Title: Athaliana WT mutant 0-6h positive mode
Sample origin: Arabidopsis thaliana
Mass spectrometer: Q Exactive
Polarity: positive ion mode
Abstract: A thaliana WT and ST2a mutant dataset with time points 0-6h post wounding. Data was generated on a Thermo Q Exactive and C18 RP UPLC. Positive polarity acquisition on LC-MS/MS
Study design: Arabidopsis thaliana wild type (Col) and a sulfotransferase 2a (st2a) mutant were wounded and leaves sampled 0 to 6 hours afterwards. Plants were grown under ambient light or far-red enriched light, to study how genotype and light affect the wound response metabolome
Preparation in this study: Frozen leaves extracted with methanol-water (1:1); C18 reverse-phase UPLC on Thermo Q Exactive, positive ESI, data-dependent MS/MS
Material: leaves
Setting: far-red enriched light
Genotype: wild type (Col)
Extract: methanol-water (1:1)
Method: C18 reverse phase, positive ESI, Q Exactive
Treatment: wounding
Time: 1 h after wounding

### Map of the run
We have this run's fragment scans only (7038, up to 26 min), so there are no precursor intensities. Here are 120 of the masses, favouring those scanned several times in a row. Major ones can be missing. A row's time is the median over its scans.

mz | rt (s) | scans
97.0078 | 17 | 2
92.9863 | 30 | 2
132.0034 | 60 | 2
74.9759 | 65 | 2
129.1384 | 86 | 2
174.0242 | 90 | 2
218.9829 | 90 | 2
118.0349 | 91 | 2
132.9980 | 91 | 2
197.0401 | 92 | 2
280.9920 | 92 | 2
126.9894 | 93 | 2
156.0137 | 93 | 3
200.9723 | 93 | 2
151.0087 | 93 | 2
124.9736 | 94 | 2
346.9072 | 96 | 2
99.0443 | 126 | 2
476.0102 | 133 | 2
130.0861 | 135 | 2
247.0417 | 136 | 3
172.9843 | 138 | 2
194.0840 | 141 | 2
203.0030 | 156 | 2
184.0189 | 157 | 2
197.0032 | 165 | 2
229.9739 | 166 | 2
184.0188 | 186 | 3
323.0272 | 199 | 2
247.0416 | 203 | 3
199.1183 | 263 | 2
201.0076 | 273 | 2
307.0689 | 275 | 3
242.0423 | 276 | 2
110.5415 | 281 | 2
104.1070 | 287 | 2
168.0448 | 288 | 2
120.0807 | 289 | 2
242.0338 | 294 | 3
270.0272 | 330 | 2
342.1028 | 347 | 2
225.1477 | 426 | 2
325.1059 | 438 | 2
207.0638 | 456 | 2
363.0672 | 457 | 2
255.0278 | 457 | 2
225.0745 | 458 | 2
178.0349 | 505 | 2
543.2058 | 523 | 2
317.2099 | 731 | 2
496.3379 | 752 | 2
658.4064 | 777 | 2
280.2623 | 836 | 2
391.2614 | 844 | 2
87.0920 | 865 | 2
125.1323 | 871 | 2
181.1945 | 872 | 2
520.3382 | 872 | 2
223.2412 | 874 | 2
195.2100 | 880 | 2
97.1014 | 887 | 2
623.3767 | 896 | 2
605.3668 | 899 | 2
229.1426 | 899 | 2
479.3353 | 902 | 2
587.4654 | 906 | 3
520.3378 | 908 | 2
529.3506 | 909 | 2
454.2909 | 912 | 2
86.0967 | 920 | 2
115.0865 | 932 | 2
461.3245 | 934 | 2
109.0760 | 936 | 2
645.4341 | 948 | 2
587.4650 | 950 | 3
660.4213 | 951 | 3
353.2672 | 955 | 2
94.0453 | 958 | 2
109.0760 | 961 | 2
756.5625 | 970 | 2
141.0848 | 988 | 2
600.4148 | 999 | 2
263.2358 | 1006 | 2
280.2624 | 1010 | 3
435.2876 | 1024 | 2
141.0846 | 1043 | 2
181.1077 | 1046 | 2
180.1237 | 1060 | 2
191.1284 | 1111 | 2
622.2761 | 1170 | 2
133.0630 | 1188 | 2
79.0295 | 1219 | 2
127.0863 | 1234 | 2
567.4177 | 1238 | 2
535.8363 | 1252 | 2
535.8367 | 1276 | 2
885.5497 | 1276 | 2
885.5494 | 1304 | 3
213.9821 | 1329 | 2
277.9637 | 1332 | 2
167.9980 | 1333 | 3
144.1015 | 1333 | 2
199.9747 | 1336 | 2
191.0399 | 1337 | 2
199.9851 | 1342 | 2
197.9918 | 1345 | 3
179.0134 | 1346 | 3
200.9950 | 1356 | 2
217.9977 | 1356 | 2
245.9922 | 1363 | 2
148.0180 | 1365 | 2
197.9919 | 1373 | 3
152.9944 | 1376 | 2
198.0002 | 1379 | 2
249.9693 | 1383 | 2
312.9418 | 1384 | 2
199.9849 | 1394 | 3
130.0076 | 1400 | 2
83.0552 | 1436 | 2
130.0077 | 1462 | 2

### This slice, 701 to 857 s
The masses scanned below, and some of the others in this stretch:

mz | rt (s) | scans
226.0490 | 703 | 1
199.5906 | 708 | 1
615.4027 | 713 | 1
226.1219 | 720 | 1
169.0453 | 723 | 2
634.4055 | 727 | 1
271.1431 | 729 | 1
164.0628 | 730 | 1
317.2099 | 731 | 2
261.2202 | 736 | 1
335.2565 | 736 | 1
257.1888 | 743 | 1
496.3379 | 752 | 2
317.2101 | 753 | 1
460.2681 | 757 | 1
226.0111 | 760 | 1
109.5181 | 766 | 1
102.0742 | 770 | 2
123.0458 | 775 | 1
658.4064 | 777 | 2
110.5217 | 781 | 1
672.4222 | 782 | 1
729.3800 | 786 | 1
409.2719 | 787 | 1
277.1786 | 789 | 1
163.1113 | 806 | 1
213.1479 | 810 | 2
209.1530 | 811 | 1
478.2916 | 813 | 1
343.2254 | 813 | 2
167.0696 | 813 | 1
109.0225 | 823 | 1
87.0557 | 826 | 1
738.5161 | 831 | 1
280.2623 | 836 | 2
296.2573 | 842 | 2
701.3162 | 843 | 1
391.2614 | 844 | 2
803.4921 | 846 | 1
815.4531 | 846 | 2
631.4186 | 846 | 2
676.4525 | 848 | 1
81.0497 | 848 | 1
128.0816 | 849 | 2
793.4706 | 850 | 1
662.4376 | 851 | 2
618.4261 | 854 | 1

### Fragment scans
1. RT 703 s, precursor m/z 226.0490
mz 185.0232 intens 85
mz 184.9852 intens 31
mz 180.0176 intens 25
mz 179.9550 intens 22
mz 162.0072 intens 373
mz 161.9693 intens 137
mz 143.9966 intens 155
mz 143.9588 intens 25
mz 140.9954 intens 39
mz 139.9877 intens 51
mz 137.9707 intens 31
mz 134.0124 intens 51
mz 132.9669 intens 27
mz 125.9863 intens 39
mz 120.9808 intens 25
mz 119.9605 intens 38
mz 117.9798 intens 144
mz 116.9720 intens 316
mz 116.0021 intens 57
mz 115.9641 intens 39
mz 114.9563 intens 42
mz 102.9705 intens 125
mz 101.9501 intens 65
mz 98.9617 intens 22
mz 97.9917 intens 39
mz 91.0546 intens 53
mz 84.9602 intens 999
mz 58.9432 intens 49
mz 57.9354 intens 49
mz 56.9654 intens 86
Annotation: Reads as inorganic or metal-containing ion. Estimated probability 0.80.

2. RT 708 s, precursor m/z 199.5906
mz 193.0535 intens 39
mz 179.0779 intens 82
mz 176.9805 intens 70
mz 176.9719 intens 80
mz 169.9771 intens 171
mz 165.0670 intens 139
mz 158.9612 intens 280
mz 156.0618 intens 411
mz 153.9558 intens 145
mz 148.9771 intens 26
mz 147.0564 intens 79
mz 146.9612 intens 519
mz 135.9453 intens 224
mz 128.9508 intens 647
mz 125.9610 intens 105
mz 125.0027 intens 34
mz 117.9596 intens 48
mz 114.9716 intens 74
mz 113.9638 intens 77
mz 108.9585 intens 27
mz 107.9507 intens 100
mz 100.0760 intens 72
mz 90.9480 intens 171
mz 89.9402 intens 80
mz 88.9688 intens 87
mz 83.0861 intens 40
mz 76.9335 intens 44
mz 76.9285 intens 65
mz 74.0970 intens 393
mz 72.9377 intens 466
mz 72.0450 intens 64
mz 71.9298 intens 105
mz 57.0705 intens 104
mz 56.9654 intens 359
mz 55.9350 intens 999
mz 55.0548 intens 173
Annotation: Reads as inorganic or metal-containing ion. Estimated probability 0.80.

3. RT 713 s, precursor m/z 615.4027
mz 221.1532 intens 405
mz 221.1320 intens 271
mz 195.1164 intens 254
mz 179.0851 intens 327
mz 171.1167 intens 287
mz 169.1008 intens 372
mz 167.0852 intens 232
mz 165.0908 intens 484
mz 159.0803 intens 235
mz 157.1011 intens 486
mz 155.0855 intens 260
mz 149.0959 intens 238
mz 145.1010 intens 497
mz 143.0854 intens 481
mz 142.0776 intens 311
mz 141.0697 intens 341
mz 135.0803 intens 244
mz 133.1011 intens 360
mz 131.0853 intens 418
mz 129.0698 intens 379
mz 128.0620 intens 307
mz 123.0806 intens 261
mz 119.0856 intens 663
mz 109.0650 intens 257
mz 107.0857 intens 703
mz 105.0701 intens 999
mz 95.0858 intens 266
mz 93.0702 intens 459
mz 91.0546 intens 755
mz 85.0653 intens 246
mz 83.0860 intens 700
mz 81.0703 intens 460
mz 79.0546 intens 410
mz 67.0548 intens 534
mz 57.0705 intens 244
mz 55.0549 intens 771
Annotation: Ion formula probably C40H55O5+. Estimated probability 0.63.
Assigned peaks: 221.1532 = C14H21O2+; 221.1320 = C17H17+; 195.1164 = C15H15+; 179.0851 = C14H11+; 171.1167 = C13H15+; 169.1008 = C13H13+; 167.0852 = C13H11+; 165.0908 = C10H13O2+; 159.0803 = C11H11O+; 157.1011 = C12H13+; 155.0855 = C12H11+; 149.0959 = C10H13O+; 145.1010 = C11H13+; 143.0854 = C11H11+; 142.0776 = C11H10+•; 141.0697 = C11H9+; 135.0803 = C9H11O+; 133.1011 = C10H13+; 131.0853 = C10H11+; 129.0698 = C10H9+; 128.0620 = C10H8+•; 123.0806 = C8H11O+; 119.0856 = C9H11+; 109.0650 = C7H9O+; 107.0857 = C8H11+; 105.0701 = C8H9+; 95.0858 = C7H11+; 93.0702 = C7H9+; 91.0546 = C7H7+; 85.0653 = C5H9O+; 83.0860 = C6H11+; 81.0703 = C6H9+; 79.0546 = C6H7+; 67.0548 = C5H7+; 57.0705 = C4H9+; 55.0549 = C4H7+

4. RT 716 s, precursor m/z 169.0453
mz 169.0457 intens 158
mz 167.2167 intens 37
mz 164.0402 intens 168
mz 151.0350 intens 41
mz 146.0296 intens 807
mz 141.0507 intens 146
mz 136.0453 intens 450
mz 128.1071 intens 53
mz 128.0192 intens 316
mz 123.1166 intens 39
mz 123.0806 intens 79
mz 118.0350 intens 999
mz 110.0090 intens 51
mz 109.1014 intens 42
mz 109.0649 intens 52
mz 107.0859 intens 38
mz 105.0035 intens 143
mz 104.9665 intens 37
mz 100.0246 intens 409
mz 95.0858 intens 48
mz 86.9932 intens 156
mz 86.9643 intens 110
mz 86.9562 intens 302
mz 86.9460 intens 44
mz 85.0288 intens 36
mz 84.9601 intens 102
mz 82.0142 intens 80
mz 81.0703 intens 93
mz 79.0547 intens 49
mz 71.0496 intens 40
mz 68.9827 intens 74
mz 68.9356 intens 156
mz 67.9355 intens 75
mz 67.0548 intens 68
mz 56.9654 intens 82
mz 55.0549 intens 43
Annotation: Neutral losses: CO to 141.0507. Fragments with one fitting formula: 81.0703 C6H9+, 67.0548 C5H7+.

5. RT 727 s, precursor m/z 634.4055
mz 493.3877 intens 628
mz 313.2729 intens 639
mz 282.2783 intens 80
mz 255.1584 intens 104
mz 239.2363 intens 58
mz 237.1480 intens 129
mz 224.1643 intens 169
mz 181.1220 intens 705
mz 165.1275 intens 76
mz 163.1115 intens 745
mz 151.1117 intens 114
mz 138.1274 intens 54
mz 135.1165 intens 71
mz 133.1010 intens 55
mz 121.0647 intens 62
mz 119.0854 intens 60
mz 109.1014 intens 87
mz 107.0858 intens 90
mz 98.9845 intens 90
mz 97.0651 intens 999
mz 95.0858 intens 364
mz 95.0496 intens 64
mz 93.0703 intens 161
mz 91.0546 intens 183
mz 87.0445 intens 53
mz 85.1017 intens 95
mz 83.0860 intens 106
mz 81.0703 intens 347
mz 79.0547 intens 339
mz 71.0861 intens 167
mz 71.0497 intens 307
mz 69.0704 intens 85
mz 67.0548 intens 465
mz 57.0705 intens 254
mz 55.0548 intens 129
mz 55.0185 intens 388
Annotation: Ion formula probably C32H61NO9P+.
Assigned peaks: 493.3877 = C30H53O5+; 237.1480 = C14H21O3+; 224.1643 = C13H22NO2+; 181.1220 = C11H17O2+; 165.1275 = C11H17O+; 163.1115 = C11H15O+; 151.1117 = C10H15O+; 138.1274 = C9H16N+; 135.1165 = C10H15+; 133.1010 = C10H13+; 121.0647 = C8H9O+; 119.0854 = C9H11+; 109.1014 = C8H13+; 107.0858 = C8H11+; 98.9845 = H4O4P+; 97.0651 = C6H9O+; 95.0858 = C7H11+; 95.0496 = C6H7O+; 93.0703 = C7H9+; 91.0546 = C7H7+; 87.0445 = C4H7O2+; 85.1017 = C6H13+; 83.0860 = C6H11+; 81.0703 = C6H9+; 79.0547 = C6H7+; 71.0861 = C5H11+; 71.0497 = C4H7O+; 69.0704 = C5H9+; 67.0548 = C5H7+; 57.0705 = C4H9+; 55.0548 = C4H7+; 55.0185 = C3H3O+

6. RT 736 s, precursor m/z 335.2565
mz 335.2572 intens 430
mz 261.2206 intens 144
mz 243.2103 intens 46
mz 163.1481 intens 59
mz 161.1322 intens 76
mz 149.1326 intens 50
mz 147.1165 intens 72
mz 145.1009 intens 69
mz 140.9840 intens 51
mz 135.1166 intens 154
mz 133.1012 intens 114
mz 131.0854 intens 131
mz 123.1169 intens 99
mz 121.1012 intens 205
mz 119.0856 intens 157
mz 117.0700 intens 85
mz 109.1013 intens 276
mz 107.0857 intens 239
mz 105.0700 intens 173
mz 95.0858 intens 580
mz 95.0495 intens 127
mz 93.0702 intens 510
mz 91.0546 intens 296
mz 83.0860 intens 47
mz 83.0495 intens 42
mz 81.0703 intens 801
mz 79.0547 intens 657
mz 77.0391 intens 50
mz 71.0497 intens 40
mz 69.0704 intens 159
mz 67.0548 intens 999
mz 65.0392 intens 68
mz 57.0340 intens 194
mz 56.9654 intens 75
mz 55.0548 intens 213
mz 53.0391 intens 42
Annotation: A weak lead: MG 18:3, C21H36O4, [M+H-H2O]+. Estimated probability 0.60.
Assigned peaks: 335.2572 = precursor; 243.2103 = C18H27+ loss of C3H8O3; 163.1481 = C12H19+; 161.1322 = C12H17+; 149.1326 = C11H17+; 147.1165 = C11H15+; 145.1009 = C11H13+; 135.1166 = C10H15+; 133.1012 = C10H13+; 131.0854 = C10H11+; 123.1169 = C9H15+; 121.1012 = C9H13+; 119.0856 = C9H11+; 117.0700 = C9H9+; 109.1013 = C8H13+; 107.0857 = C8H11+; 105.0700 = C8H9+; 95.0858 = C7H11+; 95.0495 = C6H7O+; 93.0702 = C7H9+; 91.0546 = C7H7+; 83.0860 = C6H11+; 83.0495 = C5H7O+; 81.0703 = C6H9+; 79.0547 = C6H7+; 77.0391 = C6H5+; 71.0497 = C4H7O+; 69.0704 = C5H9+; 67.0548 = C5H7+; 65.0392 = C5H5+; 57.0340 = C3H5O+; 55.0548 = C4H7+; 53.0391 = C4H5+

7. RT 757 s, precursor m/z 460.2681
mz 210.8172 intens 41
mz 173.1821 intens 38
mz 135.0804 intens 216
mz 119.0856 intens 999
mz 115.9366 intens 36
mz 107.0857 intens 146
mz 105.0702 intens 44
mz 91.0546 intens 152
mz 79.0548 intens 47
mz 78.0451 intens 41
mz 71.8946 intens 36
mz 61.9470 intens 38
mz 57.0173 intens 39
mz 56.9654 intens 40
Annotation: Candidate ion formulas, none certain: C26H38NO6+ 0.69. Assuming C26H38NO6+: assigned product ions: 135.0804 C9H11O+, 119.0856 C9H11+, 107.0857 C8H11+, 105.0702 C8H9+, 91.0546 C7H7+, 79.0548 C6H7+.

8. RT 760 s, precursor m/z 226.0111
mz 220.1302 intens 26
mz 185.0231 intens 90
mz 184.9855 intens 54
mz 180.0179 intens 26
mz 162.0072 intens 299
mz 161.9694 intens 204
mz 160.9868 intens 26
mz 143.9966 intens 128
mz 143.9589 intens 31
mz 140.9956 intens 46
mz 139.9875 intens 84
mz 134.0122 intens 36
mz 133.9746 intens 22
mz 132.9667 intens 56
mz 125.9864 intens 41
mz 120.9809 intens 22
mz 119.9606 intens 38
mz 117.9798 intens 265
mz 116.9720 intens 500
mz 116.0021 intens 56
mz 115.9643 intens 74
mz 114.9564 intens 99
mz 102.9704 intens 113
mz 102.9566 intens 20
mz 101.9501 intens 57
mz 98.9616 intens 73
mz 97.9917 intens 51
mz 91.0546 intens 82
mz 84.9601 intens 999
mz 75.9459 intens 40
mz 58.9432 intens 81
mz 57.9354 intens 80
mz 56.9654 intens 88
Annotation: Reads as inorganic or metal-containing ion. Estimated probability 0.80.

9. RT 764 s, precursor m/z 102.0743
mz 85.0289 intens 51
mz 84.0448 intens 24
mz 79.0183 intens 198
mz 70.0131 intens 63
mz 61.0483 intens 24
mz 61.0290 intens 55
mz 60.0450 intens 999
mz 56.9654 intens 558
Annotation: No annotation.

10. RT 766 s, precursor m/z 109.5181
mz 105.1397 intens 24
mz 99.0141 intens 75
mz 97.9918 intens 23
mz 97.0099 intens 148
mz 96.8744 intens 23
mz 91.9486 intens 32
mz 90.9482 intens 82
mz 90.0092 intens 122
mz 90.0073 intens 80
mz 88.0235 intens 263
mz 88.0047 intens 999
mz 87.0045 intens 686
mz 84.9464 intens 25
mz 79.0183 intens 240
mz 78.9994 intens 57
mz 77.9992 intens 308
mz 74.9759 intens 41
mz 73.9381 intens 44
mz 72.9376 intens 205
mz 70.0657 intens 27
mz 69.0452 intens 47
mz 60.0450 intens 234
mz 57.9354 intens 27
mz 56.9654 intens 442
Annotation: Unassigned.

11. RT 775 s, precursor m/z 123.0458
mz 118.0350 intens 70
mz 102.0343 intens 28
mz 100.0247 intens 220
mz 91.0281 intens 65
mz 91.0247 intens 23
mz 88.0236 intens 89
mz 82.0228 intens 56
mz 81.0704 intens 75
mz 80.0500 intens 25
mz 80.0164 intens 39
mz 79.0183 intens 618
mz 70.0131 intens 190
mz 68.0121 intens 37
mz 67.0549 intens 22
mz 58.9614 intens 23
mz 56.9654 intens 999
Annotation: Fragments with one fitting formula: 79.0183 C5H3O+.

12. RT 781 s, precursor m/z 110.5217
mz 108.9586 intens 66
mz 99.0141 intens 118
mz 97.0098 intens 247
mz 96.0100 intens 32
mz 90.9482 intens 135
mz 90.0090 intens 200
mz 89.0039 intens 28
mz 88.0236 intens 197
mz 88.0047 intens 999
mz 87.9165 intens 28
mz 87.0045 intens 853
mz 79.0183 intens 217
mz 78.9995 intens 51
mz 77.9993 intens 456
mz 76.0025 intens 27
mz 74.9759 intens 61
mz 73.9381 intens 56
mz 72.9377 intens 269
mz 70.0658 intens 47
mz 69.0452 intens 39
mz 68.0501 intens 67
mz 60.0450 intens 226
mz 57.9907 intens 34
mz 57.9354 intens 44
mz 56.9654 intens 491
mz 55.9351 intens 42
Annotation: Unassigned.

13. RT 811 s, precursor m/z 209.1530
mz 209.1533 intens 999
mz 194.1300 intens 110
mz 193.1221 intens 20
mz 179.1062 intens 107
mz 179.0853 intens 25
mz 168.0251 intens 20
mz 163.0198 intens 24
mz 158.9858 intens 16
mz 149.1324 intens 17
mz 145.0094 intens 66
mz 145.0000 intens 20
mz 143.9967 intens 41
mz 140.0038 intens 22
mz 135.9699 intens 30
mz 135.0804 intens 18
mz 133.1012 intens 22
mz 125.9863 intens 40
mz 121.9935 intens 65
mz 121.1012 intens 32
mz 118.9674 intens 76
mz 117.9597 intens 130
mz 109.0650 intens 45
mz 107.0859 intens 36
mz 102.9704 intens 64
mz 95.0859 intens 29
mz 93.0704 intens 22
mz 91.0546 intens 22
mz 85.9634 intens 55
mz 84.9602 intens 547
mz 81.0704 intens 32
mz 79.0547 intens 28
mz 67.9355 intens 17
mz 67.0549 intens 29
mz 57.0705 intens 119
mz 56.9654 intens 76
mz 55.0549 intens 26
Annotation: Ion formula probably C13H21O2+.

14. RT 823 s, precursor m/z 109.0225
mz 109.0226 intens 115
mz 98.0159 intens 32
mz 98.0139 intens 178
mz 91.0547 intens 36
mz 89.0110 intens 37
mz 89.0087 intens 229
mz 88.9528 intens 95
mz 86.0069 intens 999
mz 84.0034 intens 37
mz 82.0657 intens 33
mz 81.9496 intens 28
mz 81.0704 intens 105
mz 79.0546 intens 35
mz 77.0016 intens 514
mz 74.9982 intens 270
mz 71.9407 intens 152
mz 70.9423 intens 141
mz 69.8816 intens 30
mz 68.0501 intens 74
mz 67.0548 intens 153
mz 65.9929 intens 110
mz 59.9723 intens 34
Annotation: No annotation.

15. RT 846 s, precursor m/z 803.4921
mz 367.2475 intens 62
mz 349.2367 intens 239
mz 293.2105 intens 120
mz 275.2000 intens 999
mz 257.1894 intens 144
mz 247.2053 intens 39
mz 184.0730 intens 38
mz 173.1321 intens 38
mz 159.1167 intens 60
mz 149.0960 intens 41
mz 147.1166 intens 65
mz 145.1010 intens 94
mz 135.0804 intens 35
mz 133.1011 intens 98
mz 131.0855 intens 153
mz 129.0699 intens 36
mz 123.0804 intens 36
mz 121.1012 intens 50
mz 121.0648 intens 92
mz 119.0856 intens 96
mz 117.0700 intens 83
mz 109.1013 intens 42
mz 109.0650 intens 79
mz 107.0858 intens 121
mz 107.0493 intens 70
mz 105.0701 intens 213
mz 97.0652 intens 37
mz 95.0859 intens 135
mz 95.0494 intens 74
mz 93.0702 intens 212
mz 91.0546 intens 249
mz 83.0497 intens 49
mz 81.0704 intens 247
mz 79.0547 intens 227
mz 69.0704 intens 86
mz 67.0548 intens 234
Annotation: Fragments with one fitting formula: 159.1167 C12H15+, 147.1166 C11H15+, 145.1010 C11H13+, 133.1011 C10H13+, 131.0855 C10H11+, 121.1012 C9H13+, 119.0856 C9H11+, 117.0700 C9H9+, 109.0650 C7H9O+, 107.0858 C8H11+, 107.0493 C7H7O+, 105.0701 C8H9+, 95.0859 C7H11+, 95.0494 C6H7O+, 93.0702 C7H9+, 91.0546 C7H7+, 81.0704 C6H9+, 79.0547 C6H7+, 69.0704 C5H9+, 67.0548 C5H7+.

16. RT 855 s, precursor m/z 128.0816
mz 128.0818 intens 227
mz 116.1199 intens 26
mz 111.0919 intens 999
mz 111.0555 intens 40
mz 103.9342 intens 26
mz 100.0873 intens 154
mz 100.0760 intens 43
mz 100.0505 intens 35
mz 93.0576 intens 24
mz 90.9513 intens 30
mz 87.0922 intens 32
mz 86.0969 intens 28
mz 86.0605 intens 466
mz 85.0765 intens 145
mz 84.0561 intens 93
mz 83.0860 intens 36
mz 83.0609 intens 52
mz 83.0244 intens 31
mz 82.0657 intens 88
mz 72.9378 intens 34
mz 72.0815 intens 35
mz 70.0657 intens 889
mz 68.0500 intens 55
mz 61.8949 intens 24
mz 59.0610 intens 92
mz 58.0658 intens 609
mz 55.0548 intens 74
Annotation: Ion formula probably C5H10N3O+. Estimated probability 0.80.
Assigned peaks: 128.0818 = precursor; 111.0555 = C5H7N2O+ loss of NH3; 100.0873 = C4H10N3+ loss of CO; 86.0605 = C4H8NO+ loss of CH2N2; 85.0765 = C4H9N2+ loss of HNCO; 84.0561 = C3H6N3+ loss of C2H4O; 83.0609 = C4H7N2+ loss of CH3NO; 70.0657 = C4H8N+ loss of CH2N2O; 68.0500 = C4H6N+ loss of CH4N2O; 59.0610 = C2H7N2+ loss of C3H3NO; 58.0658 = C3H8N+ loss of C2H2N2O; 55.0548 = C4H7+ loss of CH3N3O

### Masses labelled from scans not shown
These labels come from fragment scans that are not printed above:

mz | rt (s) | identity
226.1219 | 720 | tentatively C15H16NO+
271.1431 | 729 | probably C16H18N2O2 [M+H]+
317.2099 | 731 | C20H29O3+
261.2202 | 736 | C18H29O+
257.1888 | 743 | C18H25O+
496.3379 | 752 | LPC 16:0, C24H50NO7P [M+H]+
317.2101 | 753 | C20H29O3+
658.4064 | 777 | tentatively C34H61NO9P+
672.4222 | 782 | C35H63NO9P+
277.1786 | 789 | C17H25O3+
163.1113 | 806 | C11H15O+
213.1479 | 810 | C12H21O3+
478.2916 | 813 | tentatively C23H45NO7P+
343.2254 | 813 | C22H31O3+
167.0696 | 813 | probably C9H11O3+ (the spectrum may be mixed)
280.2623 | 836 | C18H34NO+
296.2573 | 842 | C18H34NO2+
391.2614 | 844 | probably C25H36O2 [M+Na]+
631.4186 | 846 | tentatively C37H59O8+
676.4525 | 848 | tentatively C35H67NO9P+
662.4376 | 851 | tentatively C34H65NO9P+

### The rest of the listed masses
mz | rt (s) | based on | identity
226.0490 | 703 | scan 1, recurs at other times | probably an inorganic or metal-containing ion (perhaps background, or a peak's tail)
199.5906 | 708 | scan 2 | probably an inorganic or metal-containing ion
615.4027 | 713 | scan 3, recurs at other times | tentatively C40H55O5+ (perhaps background, or a peak's tail)
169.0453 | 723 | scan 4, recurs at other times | unlabelled (perhaps background, or a peak's tail)
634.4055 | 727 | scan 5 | tentatively C32H61NO9P+
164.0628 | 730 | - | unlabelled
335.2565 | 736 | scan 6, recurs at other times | tentatively MG 18:3, C21H36O4 [M+H-H2O]+ (perhaps background, or a peak's tail)
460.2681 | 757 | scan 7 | unlabelled
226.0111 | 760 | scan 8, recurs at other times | probably an inorganic or metal-containing ion (perhaps background, or a peak's tail)
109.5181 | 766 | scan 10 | unlabelled
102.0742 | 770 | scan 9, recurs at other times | unlabelled (perhaps background, or a peak's tail)
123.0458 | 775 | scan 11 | unlabelled
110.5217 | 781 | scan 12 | unlabelled
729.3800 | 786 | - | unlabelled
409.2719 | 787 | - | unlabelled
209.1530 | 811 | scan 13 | tentatively C13H21O2+
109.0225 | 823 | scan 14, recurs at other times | unlabelled (perhaps background, or a peak's tail)
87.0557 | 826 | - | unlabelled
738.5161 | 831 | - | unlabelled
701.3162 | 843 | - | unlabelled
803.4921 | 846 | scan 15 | unlabelled
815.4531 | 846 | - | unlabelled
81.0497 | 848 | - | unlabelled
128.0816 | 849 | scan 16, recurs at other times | tentatively C5H10N3O+ (perhaps background, or a peak's tail)
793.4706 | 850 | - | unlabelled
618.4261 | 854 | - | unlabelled